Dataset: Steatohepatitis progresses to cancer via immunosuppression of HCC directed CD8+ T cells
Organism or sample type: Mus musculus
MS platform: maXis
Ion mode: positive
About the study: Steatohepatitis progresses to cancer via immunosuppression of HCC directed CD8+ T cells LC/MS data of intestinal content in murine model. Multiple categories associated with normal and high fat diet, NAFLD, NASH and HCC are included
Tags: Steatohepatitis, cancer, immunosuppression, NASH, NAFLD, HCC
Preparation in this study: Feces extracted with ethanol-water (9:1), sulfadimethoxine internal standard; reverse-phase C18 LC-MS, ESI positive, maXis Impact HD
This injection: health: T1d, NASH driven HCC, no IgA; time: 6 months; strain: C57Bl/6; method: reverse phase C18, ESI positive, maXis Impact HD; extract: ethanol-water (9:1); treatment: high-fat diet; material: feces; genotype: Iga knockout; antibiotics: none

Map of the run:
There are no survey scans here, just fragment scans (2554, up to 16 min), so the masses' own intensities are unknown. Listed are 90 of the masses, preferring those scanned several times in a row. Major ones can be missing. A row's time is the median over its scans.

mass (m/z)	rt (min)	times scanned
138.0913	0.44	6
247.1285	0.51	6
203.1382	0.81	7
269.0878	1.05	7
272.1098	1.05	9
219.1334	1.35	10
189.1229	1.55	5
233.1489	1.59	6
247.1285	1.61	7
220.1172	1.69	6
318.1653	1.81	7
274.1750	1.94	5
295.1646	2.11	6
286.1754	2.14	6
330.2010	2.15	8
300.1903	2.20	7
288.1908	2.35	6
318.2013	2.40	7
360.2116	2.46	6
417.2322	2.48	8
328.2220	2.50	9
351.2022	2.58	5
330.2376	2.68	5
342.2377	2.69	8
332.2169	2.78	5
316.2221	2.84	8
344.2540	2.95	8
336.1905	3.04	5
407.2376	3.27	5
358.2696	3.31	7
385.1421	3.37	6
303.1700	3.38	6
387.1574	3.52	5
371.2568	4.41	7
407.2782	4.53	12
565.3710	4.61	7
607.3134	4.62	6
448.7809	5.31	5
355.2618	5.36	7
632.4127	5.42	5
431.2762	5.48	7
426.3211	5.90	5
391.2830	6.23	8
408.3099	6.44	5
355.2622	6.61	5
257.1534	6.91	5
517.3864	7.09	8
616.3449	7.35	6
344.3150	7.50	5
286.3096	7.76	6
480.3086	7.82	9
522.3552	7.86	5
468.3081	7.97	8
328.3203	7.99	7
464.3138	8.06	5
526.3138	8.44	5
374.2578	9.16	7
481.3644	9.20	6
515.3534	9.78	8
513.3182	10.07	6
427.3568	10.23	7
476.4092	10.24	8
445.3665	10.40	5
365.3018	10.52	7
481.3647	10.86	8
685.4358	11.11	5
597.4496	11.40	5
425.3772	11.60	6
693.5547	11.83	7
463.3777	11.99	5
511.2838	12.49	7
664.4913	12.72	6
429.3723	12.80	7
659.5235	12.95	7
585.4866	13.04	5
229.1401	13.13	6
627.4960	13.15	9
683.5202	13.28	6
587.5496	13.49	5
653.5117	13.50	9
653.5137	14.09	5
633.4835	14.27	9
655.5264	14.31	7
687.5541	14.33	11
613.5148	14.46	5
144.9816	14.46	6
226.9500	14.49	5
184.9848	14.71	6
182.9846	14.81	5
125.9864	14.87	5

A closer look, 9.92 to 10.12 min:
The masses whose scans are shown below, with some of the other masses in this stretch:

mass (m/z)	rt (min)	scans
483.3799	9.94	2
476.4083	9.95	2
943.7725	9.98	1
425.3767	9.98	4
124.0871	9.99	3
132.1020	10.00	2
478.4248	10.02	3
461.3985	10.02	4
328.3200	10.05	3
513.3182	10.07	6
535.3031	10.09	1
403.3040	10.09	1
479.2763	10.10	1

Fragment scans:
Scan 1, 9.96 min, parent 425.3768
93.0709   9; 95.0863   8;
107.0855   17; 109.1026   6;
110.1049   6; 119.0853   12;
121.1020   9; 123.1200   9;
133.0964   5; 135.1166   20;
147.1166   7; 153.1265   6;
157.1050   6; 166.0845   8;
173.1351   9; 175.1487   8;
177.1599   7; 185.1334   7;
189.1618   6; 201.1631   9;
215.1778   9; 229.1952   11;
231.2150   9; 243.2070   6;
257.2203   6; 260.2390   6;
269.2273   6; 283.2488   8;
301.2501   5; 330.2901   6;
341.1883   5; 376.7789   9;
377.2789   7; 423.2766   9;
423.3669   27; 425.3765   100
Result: Ion formula C30H49O+; adduct and structure open.

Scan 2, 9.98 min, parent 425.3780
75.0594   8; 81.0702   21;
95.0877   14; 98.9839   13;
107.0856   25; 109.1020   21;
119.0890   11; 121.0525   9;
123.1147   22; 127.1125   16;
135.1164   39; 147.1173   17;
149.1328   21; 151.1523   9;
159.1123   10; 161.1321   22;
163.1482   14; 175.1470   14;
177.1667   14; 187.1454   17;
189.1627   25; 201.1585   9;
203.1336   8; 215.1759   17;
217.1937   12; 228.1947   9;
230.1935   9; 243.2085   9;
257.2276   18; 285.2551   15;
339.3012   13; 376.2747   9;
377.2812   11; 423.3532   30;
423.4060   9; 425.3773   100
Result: Ion formula C30H49O+; adduct and structure open.

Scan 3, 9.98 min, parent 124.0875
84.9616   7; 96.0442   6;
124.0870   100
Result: Best ion formula, uncertain: C6H10N3+. A better scan would help confirm this.

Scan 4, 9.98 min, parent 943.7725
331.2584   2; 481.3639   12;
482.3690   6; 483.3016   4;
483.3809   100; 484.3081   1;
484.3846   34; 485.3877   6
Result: Best ion formula, uncertain: C60H104NaO6+. (p = 0.87).
Peak formulas, by exact mass:
  481.3639: C30H50NaO3+

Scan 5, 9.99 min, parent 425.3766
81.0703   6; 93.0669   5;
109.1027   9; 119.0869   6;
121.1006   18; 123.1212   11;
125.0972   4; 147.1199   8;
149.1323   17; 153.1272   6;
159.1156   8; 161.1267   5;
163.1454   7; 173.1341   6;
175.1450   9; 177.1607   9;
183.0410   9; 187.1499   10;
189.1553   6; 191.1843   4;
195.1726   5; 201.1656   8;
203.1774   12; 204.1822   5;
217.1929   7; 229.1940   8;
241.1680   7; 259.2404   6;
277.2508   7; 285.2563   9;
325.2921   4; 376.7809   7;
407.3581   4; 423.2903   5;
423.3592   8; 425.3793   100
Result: Ion formula C30H49O+; adduct and structure open.

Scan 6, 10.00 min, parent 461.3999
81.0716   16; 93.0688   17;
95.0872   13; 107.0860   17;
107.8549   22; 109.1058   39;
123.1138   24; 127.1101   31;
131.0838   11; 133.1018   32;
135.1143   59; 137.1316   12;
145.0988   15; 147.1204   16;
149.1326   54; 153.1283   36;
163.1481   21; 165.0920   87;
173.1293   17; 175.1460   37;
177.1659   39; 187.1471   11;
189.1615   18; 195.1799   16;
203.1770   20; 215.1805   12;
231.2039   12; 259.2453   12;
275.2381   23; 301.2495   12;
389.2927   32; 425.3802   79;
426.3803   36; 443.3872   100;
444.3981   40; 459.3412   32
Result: Ion formula C30H53O3+; adduct and structure open. A better scan would help confirm this.

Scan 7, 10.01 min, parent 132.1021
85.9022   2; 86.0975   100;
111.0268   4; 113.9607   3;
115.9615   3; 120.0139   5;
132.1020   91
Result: Ion formula C6H14NO2+; adduct and structure open. A better scan would help confirm this.

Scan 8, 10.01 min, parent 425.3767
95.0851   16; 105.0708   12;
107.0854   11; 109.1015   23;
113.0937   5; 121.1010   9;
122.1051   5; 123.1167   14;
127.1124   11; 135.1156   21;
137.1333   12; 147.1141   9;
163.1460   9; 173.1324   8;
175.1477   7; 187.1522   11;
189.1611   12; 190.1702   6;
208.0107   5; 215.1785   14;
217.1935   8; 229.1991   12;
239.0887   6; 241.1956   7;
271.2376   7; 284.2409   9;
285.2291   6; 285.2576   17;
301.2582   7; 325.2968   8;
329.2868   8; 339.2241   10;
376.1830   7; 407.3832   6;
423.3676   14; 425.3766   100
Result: Ion formula C30H49O+; adduct and structure open.

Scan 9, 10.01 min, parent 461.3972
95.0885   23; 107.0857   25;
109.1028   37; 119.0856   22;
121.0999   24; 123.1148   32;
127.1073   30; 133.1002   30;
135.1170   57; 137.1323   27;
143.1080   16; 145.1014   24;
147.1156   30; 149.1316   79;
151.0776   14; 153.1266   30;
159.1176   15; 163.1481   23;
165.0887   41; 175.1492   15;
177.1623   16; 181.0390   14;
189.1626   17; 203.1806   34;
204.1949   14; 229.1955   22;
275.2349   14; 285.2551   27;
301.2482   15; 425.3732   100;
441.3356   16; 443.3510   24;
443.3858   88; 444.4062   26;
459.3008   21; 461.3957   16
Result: Ion formula C30H53O3+; adduct and structure open. A better scan would help confirm this.

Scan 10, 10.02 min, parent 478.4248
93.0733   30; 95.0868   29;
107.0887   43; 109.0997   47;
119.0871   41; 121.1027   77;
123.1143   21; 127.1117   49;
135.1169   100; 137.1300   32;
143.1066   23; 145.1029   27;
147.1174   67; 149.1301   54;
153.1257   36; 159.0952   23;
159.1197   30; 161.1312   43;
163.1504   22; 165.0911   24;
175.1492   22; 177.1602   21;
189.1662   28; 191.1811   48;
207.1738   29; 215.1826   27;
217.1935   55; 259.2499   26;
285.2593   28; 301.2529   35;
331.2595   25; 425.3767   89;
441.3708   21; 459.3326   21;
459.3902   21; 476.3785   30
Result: Best ion formula, uncertain: C30H56NO3+.

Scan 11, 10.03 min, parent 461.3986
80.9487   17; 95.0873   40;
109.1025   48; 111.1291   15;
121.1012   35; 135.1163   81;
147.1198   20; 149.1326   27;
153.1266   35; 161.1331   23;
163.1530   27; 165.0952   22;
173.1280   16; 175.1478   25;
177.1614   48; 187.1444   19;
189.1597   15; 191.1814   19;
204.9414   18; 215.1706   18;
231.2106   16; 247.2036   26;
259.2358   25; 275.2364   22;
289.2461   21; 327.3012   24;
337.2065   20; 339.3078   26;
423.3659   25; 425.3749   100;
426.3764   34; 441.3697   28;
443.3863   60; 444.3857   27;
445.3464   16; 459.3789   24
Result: Ion formula C30H53O3+; adduct and structure open. Much of the strong signal is not assigned to this ion.

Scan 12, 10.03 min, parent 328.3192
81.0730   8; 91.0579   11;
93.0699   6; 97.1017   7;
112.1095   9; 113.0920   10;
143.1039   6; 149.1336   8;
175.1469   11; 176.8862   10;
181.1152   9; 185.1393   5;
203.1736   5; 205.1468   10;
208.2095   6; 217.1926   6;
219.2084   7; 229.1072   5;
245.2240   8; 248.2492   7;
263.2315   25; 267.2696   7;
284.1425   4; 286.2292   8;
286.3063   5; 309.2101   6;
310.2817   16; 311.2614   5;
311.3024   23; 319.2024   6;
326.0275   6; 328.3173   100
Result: Low-mass fragments fit 97.1017 C7H13+, 93.0699 C7H9+.

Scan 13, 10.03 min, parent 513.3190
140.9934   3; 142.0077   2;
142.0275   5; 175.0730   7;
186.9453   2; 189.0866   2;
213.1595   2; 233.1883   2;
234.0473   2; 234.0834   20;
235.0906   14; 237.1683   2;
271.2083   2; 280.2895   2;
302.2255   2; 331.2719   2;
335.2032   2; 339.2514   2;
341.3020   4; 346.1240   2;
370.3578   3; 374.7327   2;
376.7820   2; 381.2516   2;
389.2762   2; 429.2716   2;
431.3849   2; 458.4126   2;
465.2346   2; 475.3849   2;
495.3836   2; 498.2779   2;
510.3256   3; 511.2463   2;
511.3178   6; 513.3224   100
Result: Best ion formula, uncertain: C29H46NaO6+. A better scan would help confirm this.

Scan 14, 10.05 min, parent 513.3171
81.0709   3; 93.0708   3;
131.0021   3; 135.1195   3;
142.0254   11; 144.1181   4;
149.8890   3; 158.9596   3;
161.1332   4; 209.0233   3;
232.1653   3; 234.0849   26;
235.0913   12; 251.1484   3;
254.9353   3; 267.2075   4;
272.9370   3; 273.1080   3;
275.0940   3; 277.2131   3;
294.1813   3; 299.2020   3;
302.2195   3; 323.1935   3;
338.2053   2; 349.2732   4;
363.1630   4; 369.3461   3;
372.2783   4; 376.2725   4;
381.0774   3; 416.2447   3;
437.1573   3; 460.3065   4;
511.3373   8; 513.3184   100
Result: Best ion formula, uncertain: C29H46NaO6+. A better scan would help confirm this.

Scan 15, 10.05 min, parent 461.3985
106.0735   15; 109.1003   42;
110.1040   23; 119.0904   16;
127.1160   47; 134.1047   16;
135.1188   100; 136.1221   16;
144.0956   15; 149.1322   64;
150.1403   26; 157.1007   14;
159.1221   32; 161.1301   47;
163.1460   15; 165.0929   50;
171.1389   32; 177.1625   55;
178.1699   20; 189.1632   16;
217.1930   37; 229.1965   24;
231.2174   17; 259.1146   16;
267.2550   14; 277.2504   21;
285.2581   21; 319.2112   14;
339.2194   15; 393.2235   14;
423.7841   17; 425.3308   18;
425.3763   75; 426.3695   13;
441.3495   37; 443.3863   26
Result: Ion formula C30H53O3+; adduct and structure open. Much of the strong signal is not assigned to this ion.

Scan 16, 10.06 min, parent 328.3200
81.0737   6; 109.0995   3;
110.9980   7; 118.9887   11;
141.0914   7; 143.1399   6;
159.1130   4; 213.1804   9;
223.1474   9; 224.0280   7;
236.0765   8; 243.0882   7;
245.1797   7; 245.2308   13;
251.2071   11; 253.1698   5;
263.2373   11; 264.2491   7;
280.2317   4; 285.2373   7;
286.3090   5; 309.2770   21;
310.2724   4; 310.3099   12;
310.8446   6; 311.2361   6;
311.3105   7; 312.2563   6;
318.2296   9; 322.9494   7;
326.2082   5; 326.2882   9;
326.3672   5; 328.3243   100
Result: Neutral losses: H2O to 310.3099, C2H2O to 286.3090.

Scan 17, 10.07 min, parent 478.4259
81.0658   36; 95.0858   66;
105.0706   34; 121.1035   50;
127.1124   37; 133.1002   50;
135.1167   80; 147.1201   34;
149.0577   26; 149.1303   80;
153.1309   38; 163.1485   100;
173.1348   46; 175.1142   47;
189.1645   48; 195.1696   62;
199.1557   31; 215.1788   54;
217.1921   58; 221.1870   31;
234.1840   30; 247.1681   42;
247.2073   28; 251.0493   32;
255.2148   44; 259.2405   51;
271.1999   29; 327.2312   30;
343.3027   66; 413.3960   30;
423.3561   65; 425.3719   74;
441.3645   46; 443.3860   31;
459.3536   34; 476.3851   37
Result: Best ion formula, uncertain: C30H56NO3+. Much of the strong signal is not assigned to this ion.

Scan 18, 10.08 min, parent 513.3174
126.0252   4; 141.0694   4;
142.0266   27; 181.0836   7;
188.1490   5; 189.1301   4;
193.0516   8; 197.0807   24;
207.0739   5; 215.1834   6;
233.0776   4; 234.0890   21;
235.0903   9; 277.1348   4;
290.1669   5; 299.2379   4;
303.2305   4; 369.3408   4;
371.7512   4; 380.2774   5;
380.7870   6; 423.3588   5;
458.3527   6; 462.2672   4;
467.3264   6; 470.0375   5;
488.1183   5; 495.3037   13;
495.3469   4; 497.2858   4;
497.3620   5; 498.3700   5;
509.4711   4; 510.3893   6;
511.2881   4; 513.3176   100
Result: Best ion formula, uncertain: C29H46NaO6+.

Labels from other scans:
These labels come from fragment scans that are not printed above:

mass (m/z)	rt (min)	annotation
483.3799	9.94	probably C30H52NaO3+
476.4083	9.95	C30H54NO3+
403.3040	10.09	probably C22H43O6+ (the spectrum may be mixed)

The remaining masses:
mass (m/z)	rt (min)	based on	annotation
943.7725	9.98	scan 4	tentatively C60H104NaO6+
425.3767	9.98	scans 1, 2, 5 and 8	probably C30H49O+
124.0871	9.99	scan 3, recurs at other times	tentatively C6H10N3+ (perhaps background, or a peak's tail)
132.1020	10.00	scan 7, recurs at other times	probably C6H14NO2+ (perhaps background, or a peak's tail)
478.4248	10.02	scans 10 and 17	tentatively C30H56NO3+
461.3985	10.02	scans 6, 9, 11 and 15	probably C30H53O3+
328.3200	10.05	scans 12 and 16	not assigned
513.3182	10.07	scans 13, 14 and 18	tentatively C29H46NaO6+
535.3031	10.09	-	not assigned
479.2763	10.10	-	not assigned